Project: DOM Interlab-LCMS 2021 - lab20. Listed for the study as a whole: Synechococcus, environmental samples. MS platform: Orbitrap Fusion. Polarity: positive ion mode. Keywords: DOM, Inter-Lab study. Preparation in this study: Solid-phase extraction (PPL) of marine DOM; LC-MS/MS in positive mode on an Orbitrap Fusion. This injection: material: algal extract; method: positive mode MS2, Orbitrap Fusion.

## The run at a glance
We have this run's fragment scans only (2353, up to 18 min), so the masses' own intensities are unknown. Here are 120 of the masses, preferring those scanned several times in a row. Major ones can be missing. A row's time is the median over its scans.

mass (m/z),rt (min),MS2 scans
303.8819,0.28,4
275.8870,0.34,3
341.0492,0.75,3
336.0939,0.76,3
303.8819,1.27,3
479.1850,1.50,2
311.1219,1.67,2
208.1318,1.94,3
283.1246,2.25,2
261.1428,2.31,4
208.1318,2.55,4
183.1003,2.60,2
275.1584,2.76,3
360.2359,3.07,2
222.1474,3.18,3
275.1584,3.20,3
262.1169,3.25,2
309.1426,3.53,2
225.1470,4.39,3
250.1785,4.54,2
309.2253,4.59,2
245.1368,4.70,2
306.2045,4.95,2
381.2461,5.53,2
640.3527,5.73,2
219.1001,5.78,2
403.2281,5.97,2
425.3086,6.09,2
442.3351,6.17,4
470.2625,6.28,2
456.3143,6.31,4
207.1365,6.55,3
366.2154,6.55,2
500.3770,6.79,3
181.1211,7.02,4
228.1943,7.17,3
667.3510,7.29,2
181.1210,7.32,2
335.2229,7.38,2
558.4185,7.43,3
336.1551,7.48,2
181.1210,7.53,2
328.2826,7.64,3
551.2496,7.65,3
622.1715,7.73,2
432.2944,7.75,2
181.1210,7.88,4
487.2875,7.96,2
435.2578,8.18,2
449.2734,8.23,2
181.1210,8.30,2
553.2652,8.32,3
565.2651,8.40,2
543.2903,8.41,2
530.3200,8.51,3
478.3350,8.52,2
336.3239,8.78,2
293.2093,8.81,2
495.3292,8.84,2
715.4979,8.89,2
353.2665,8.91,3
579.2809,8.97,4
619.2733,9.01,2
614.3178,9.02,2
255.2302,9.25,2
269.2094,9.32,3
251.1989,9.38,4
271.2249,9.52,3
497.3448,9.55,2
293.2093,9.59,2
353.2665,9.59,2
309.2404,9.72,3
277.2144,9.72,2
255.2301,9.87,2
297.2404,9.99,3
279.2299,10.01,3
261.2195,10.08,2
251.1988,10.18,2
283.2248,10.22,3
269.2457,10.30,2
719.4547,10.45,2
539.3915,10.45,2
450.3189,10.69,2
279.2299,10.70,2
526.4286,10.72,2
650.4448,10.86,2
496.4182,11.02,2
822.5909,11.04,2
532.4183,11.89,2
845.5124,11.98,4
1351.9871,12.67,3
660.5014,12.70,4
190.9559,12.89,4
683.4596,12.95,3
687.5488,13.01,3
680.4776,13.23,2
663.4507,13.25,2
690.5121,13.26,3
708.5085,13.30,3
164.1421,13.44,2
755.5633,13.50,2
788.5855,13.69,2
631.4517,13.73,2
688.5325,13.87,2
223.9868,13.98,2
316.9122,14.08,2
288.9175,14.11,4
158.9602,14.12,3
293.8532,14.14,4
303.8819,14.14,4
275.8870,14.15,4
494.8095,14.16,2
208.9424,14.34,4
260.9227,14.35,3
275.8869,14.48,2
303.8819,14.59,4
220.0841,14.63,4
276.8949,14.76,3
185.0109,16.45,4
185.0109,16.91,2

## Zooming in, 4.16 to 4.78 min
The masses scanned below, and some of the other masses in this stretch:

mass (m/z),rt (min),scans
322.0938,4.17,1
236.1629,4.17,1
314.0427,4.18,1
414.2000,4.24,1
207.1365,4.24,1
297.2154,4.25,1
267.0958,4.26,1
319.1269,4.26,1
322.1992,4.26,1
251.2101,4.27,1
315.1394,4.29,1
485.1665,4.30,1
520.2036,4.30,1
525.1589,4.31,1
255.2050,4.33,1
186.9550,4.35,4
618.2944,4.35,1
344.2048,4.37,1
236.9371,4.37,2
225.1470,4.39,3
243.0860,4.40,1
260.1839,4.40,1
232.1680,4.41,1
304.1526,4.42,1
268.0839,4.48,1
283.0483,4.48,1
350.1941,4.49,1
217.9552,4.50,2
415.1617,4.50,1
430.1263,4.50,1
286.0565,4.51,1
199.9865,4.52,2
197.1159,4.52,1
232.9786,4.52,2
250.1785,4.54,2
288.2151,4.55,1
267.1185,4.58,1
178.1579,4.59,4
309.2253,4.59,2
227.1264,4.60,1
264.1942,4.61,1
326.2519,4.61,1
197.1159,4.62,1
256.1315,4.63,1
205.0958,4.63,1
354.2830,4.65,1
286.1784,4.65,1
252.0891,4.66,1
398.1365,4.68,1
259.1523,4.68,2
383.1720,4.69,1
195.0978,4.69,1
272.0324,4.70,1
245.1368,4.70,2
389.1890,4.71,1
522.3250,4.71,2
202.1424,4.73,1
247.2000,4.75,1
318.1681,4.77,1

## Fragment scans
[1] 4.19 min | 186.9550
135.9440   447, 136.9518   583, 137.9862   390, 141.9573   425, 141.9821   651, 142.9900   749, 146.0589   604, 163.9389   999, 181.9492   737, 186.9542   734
Reads as inorganic or metal-containing ion. (p = 0.80)

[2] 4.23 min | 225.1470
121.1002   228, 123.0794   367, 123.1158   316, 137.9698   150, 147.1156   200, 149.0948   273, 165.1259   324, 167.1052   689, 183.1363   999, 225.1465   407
Composition C13H21O3+; not identified further. (p = 1.00).
Assigned peaks: 225.1465 = C13H21O3+ precursor | 183.1363 = C11H19O2+ (loss of C2H2O) | 167.1052 = C10H15O2+ (loss of C3H6O) | 165.1259 = C11H17O+ (loss of C2H4O2) | 149.0948 = C10H13O+ (loss of C3H8O2) | 147.1156 = C11H15+ (loss of C2H6O3) | 123.1158 = C9H15+ | 123.0794 = C8H11O+ | 121.1002 = C9H13+

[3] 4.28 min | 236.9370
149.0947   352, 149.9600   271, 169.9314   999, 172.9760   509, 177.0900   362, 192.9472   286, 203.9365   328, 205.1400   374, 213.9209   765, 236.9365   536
Reads as inorganic or metal-containing ion. (p = 0.80)

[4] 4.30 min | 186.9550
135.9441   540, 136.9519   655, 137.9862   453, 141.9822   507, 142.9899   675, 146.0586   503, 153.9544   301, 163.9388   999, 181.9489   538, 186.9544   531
Reads as inorganic or metal-containing ion. (p = 0.80)

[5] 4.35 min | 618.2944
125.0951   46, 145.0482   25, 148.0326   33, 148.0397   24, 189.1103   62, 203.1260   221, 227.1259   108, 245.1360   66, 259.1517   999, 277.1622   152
Likely formula C25H44O16 ([M+NH4]+, ion C25H48NO16+). (p = 0.98). Class: Glycerolipids.
Possible structures for C25H44O16 [M+NH4]+ (probability): COC(=O)CCCCCCCC(=O)OCC(COC1OC(CO)C(O)C(O)C1O)OC1OC(CO)C(O)C(O)C1O (in silico) (9%) | COC(=O)CCCCCCCC(=O)OCC(O)COC1OC(COC2OC(CO)C(O)C(O)C2O)C(O)C(O)C1O (in silico) (3%) | not listed (88%)
Assigned peaks: 277.1622 = C13H25O6+ | 259.1517 = C13H23O5+ | 245.1360 = C12H21O5+ | 227.1259 = C12H19O4+ | 203.1260 = C10H19O4+ | 189.1103 = C9H17O4+ | 125.0951 = C8H13O+

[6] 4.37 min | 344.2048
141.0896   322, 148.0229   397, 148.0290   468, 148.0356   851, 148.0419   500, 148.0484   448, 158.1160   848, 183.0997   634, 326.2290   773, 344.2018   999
By mass alone: 158.1160 C8H16NO2+, 141.0896 C8H13O2+.

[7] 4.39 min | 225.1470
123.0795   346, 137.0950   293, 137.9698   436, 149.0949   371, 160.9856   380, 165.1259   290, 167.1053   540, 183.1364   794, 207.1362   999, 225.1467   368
Composition C13H21O3+; not identified further. (p = 1.00).
Assigned peaks: 225.1467 = C13H21O3+ precursor | 207.1362 = C13H19O2+ (loss of H2O) | 183.1364 = C11H19O2+ (loss of C2H2O) | 167.1053 = C10H15O2+ (loss of C3H6O) | 165.1259 = C11H17O+ (loss of C2H4O2) | 149.0949 = C10H13O+ (loss of C3H8O2) | 137.0950 = C9H13O+ (loss of C4H8O2) | 123.0795 = C8H11O+

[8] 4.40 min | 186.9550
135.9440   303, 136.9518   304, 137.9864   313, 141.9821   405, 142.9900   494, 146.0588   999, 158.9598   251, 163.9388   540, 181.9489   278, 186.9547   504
Reads as inorganic or metal-containing ion. (p = 0.80)

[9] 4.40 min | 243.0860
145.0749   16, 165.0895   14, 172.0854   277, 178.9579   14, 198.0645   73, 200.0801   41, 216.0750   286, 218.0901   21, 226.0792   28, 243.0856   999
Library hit: lumichrome; C12H10N4O2; [M+H]+; Oc1nc(O)nc2nc3cc(C)c(C)cc3nc12. Compound class: Organoheterocyclic compounds / Pteridines and derivatives.
Assigned peaks: 243.0856 = C12H11N4O2+ precursor | 216.0750 = C11H10N3O2+ (loss of HCN) | 200.0801 = C11H10N3O+ (loss of HNCO) | 198.0645 = C11H8N3O+ (loss of CH3NO) | 172.0854 = C10H10N3+ (loss of C2HNO2) | 145.0749 = C9H9N2+ (loss of C3H2N2O2)

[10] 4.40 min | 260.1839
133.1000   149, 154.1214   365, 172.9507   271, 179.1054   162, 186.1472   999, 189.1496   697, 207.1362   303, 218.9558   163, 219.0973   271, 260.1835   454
Ion formula probably C13H26NO4+. (p = 0.90).
Assigned peaks: 260.1835 = C13H26NO4+ precursor | 207.1362 = C13H19O2+ (loss of 2 H2O + NH3) | 189.1496 = C13H19N+• | 186.1472 = C10H20NO2+ (loss of C3H6O2) | 179.1054 = C11H15O2+ | 154.1214 = C9H16NO+ | 133.1000 = C10H13+

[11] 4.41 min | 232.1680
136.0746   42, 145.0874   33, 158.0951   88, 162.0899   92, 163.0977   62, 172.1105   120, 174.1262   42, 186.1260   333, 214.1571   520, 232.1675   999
Likely formula C15H21NO ([M+H]+, ion C15H22NO+). (p = 0.91).
Assigned peaks: 232.1675 = C15H22NO+ precursor | 214.1571 = C15H20N+ (loss of H2O) | 186.1260 = C13H16N+ (loss of C2H6O) | 174.1262 = C12H16N+ (loss of C3H6O) | 172.1105 = C12H14N+ (loss of C3H8O) | 163.0977 = C10H13NO+• | 162.0899 = C10H12NO+ (loss of C5H10) | 158.0951 = C11H12N+ (loss of C4H10O) | 136.0746 = C8H10NO+ (loss of C7H12)

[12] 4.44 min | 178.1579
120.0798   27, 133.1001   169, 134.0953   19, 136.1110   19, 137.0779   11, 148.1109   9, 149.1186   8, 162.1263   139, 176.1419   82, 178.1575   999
Likely formula C12H19N ([M+H]+, ion C12H20N+). (p = 0.98). Class: Benzene and substituted derivatives.
Possible structures for C12H19N [M+H]+ (probability): 2,6-Diisopropylaniline, CC(C)c1cccc(C(C)C)c1N (31%) | not listed (69%)
Assigned peaks: 178.1575 = C12H20N+ precursor | 162.1263 = C11H16N+ (loss of CH4) | 148.1109 = C10H14N+ (loss of C2H6) | 136.1110 = C9H14N+ (loss of C3H6) | 134.0953 = C9H12N+ (loss of C3H8) | 133.1001 = C10H13+ (loss of C2H7N) | 120.0798 = C8H10N+ (loss of C4H10)

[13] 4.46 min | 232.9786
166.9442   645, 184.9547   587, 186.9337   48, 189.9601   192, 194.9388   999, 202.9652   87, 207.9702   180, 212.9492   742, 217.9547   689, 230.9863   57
Reads as inorganic or metal-containing ion. (p = 0.80)

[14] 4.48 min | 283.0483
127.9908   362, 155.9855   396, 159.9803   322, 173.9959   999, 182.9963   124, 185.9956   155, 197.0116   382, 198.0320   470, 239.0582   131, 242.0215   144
Likely iron adduct ion: FeC11H17NO4+. (p = 0.92)

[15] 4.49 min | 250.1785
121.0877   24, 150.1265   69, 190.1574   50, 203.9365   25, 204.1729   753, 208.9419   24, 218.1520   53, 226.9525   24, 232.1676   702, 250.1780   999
Likely formula C15H23NO2 ([M+H]+, ion C15H24NO2+). (p = 0.96).
Possible structures for C15H23NO2 [M+H]+ (probability): 10-pyridin-3-yldecanoic acid, O=C(O)CCCCCCCCCc1cccnc1 (8%) | 10-pyridin-2-yldecanoic acid, O=C(O)CCCCCCCCCc1ccccn1 (4%) | not listed (88%)
Assigned peaks: 250.1780 = C15H24NO2+ precursor | 232.1676 = C15H22NO+ (loss of H2O) | 218.1520 = C14H20NO+ (loss of CH4O) | 204.1729 = C14H22N+ (loss of CH2O2) | 190.1574 = C13H20N+ (loss of C2H4O2) | 150.1265 = C10H16N+

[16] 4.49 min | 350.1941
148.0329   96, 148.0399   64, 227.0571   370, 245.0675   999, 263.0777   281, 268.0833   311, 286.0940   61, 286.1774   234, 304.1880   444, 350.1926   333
Precursor loses CH2O2 to 304.1880, CH2O2 + H2O to 286.1774.

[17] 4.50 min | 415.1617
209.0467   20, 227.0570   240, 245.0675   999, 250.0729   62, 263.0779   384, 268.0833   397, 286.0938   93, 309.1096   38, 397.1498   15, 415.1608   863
Not annotated.

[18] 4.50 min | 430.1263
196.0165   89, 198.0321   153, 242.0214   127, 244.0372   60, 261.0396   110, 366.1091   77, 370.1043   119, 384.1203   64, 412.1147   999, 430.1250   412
Formula only (level 4): C25H19NO6, [M+H]+.
Assigned peaks: 430.1250 = C25H20NO6+ precursor | 412.1147 = C25H18NO5+ (loss of H2O) | 384.1203 = C24H18NO4+ (loss of CH2O2) | 370.1043 = C23H16NO4+ (loss of C2H4O2) | 366.1091 = C24H16NO3+ (loss of CH2O2 + H2O)

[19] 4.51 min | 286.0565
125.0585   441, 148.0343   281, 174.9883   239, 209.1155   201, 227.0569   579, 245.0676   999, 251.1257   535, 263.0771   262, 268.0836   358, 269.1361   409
By mass alone: 125.0585 C7H9O2+.

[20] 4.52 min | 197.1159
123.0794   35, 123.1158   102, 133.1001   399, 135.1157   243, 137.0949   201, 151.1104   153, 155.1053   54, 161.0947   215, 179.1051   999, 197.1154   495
C11H16O3, [M+H]+: Loliolide or an isomer (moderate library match). OC1CC(C)(C)C2=CC(=O)OC2(C)C1.
Assigned peaks: 197.1154 = C11H17O3+ precursor | 179.1051 = C11H15O2+ (loss of H2O) | 161.0947 = C11H13O+ (loss of 2 H2O) | 151.1104 = C10H15O+ (loss of CH2O2) | 137.0949 = C9H13O+ (loss of C2H4O2) | 135.1157 = C10H15+ (loss of CH2O3) | 133.1001 = C10H13+ (loss of CH2O2 + H2O) | 123.1158 = C9H15+ (loss of C2H2O3) | 123.0794 = C8H11O+ (loss of C3H6O2)

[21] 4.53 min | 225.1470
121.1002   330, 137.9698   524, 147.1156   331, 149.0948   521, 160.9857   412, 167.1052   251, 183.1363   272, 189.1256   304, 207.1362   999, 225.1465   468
Likely formula C13H20O3 ([M+H]+, ion C13H21O3+). (p = 0.79).
Possible structures for C13H20O3 [M+H]+ (probability): CC(=O)C=CC12OC1(C)CC(O)CC2(C)C (14%) | 3,4-Dihydroxy-beta-ionone, CC(=O)C=CC1=C(C)C(O)C(O)CC1(C)C (7%) | Annuionone A, CC(=O)CCC1C2(C)COC1(C)CC(=O)C2 (6%) | not listed (73%)
Assigned peaks: 225.1465 = C13H21O3+ precursor | 207.1362 = C13H19O2+ (loss of H2O) | 189.1256 = C13H17O+ (loss of 2 H2O) | 183.1363 = C11H19O2+ (loss of C2H2O) | 167.1052 = C10H15O2+ (loss of C3H6O) | 149.0948 = C10H13O+ (loss of C3H8O2) | 147.1156 = C11H15+ (loss of C2H6O3) | 121.1002 = C9H13+

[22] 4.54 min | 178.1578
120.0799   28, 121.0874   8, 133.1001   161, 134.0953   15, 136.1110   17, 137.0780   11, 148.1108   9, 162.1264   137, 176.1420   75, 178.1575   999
Likely formula C12H19N ([M+H]+, ion C12H20N+). (p = 0.98). Class: Benzene and substituted derivatives.
Possible structures for C12H19N [M+H]+ (probability): 2,6-Diisopropylaniline, CC(C)c1cccc(C(C)C)c1N (31%) | not listed (69%)
Assigned peaks: 178.1575 = C12H20N+ precursor | 162.1264 = C11H16N+ (loss of CH4) | 148.1108 = C10H14N+ (loss of C2H6) | 136.1110 = C9H14N+ (loss of C3H6) | 134.0953 = C9H12N+ (loss of C3H8) | 133.1001 = C10H13+ (loss of C2H7N) | 120.0799 = C8H10N+ (loss of C4H10)

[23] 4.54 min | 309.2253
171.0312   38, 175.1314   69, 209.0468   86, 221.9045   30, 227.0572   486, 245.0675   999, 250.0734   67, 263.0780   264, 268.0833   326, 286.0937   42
Ion formula probably C15H33O6+. This ion alone may not settle the call. Some main peaks are unassigned, so the spectrum may be mixed.

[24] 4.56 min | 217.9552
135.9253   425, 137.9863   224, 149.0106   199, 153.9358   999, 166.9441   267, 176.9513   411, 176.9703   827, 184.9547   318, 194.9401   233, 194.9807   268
Reads as inorganic or metal-containing ion. (p = 0.80)

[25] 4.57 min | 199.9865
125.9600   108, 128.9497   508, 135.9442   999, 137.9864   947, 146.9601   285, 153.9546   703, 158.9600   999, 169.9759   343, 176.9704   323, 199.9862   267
Reads as inorganic or metal-containing ion. (p = 0.80)

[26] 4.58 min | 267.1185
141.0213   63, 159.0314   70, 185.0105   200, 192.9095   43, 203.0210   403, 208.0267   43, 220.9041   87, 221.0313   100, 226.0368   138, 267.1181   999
Ion formula probably C12H20NaO5+. This spectrum alone may not be enough to confirm it.

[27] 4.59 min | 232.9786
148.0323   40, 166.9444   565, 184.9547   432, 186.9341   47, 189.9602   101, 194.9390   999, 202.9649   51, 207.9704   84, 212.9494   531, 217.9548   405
Reads as inorganic or metal-containing ion. (p = 0.80)

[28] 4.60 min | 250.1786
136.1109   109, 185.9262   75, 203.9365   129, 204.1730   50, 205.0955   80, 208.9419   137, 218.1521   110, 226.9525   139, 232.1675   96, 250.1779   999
Ion formula probably C15H24NO2+.

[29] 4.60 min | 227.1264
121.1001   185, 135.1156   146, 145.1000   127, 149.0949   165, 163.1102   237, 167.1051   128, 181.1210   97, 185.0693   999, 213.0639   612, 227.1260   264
Likely formula C12H18O4 ([M+H]+, ion C12H19O4+).

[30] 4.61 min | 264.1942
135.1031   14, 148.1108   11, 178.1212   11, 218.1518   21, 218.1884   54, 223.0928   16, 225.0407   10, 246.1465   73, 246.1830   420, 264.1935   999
Likely formula C16H25NO2 ([M+H]+, ion C16H26NO2+). (p = 0.94).
Possible structures for C16H25NO2 [M+H]+ (probability): 11-pyridin-4-ylundecanoic acid, O=C(O)CCCCCCCCCCc1ccncc1 (10%) | 11-pyridin-2-ylundecanoic acid, O=C(O)CCCCCCCCCCc1ccccn1 (9%) | not listed (81%)
Assigned peaks: 264.1935 = C16H26NO2+ precursor | 246.1830 = C16H24NO+ (loss of H2O) | 218.1884 = C15H24N+ (loss of CH2O2) | 218.1518 = C14H20NO+ (loss of C2H6O)

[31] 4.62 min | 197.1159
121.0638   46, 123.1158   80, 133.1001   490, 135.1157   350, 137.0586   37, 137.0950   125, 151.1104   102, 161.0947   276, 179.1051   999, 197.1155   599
C11H16O3, [M+H]+: Loliolide or an isomer (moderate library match). CC1(C)CC(O)CC2(C)OC(=O)C=C12. Compound class: Benzofurans.
Assigned peaks: 197.1155 = C11H17O3+ precursor | 179.1051 = C11H15O2+ (loss of H2O) | 161.0947 = C11H13O+ (loss of 2 H2O) | 151.1104 = C10H15O+ (loss of CH2O2) | 137.0950 = C9H13O+ (loss of C2H4O2) | 137.0586 = C8H9O2+ (loss of C3H8O) | 135.1157 = C10H15+ (loss of CH2O3) | 133.1001 = C10H13+ (loss of CH2O2 + H2O) | 123.1158 = C9H15+ (loss of C2H2O3) | 121.0638 = C8H9O+ (loss of C3H8O2)

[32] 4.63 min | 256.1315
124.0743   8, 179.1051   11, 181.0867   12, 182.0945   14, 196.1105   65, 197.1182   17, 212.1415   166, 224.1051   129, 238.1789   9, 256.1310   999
Composition C16H18NO2+; not identified further. (p = 0.99).
Assigned peaks: 256.1310 = C16H18NO2+ precursor | 224.1051 = C15H14NO+ (loss of CH4O) | 212.1415 = C15H18N+ (loss of CO2) | 197.1182 = C14H15N+• | 196.1105 = C14H14N+ (loss of C2H4O2) | 182.0945 = C13H12N+ (loss of C3H6O2) | 179.1051 = C11H15O2+ (loss of C5H3N) | 124.0743 = C7H10NO+

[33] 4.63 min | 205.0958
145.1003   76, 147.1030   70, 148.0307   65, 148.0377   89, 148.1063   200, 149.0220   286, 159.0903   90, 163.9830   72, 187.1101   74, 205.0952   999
Ion formula probably C11H13N2O2+.

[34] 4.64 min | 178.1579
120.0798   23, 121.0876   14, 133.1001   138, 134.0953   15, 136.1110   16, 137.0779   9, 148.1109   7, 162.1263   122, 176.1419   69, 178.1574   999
Likely formula C12H19N ([M+H]+, ion C12H20N+). (p = 0.98). Class: Benzene and substituted derivatives.
Possible structures for C12H19N [M+H]+ (probability): 2,6-Diisopropylaniline, CC(C)c1cccc(C(C)C)c1N (31%) | not listed (69%)
Assigned peaks: 178.1574 = C12H20N+ precursor | 162.1263 = C11H16N+ (loss of CH4) | 148.1109 = C10H14N+ (loss of C2H6) | 136.1110 = C9H14N+ (loss of C3H6) | 134.0953 = C9H12N+ (loss of C3H8) | 133.1001 = C10H13+ (loss of C2H7N) | 121.0876 = C8H11N+• | 120.0798 = C8H10N+ (loss of C4H10)

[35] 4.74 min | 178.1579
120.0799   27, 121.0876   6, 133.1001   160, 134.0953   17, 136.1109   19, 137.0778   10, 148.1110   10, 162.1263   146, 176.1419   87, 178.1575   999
Likely formula C12H19N ([M+H]+, ion C12H20N+). (p = 0.98). Class: Benzene and substituted derivatives.
Possible structures for C12H19N [M+H]+ (probability): 2,6-Diisopropylaniline, CC(C)c1cccc(C(C)C)c1N (31%) | not listed (69%)
Assigned peaks: 178.1575 = C12H20N+ precursor | 162.1263 = C11H16N+ (loss of CH4) | 148.1110 = C10H14N+ (loss of C2H6) | 136.1109 = C9H14N+ (loss of C3H6) | 134.0953 = C9H12N+ (loss of C3H8) | 133.1001 = C10H13+ (loss of C2H7N) | 120.0799 = C8H10N+ (loss of C4H10)

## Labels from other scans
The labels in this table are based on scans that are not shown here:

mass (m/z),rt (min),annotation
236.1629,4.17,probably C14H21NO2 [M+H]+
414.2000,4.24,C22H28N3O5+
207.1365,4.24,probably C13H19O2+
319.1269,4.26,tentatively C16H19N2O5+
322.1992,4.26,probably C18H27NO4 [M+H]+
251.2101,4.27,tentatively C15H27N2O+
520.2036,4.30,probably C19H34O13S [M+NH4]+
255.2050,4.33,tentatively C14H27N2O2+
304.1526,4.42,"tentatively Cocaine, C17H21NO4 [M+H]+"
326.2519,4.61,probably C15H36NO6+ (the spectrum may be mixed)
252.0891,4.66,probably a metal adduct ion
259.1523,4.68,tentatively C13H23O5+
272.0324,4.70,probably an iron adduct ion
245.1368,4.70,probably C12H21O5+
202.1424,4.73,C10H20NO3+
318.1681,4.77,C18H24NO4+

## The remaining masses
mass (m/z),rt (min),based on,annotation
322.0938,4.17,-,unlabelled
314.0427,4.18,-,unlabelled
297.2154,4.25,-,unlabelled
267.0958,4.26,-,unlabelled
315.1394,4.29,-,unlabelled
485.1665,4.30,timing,probably [M+H-H2O]+ of the molecule that gives 520.2036 (C19H34O13S)
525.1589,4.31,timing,probably [M+Na]+ of the molecule that gives 520.2036 (C19H34O13S)
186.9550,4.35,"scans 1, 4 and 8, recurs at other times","probably an inorganic or metal-containing ion (perhaps background, or a peak's tail)"
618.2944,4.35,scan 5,probably C25H44O16 [M+NH4]+
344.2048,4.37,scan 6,unlabelled
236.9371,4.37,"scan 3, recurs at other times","probably an inorganic or metal-containing ion (perhaps background, or a peak's tail)"
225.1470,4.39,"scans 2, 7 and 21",probably C13H20O3 [M+H]+
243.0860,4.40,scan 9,"putatively lumichrome, C12H10N4O2 [M+H]+"
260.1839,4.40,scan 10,tentatively C13H26NO4+
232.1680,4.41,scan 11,probably C15H21NO [M+H]+
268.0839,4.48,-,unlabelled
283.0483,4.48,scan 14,probably an iron adduct ion
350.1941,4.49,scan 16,unlabelled
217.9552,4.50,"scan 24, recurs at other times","probably an inorganic or metal-containing ion (perhaps background, or a peak's tail)"
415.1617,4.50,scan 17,unlabelled
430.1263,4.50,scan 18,probably C25H19NO6 [M+H]+
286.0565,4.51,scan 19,unlabelled
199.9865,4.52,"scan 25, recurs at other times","probably an inorganic or metal-containing ion (perhaps background, or a peak's tail)"
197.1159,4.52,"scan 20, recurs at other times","tentatively Loliolide or an isomer, C11H16O3 [M+H]+ (perhaps background, or a peak's tail)"
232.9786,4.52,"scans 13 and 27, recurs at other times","probably an inorganic or metal-containing ion (perhaps background, or a peak's tail)"
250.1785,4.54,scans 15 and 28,probably C15H23NO2 [M+H]+
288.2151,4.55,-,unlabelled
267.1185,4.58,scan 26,tentatively C12H20NaO5+
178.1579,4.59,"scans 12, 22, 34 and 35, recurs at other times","probably C12H19N [M+H]+ (perhaps background, or a peak's tail)"
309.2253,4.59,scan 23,tentatively C15H33O6+ (the spectrum may be mixed)
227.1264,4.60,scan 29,probably C12H18O4 [M+H]+
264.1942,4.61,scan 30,probably C16H25NO2 [M+H]+
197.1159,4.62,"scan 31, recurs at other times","tentatively Loliolide or an isomer, C11H16O3 [M+H]+ (perhaps background, or a peak's tail)"
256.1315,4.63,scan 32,C16H18NO2+
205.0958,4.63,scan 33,tentatively C11H13N2O2+
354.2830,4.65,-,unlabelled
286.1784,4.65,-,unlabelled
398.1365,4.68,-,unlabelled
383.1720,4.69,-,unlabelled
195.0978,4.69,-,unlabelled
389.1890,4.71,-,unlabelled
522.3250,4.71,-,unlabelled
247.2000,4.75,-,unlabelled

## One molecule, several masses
- At 4.30 min, 3 masses probably come from one molecule, C19H34O13S: 520.2036 [M+NH4]+, 525.1589 [M+Na]+ and 485.1665 [M+H-H2O]+.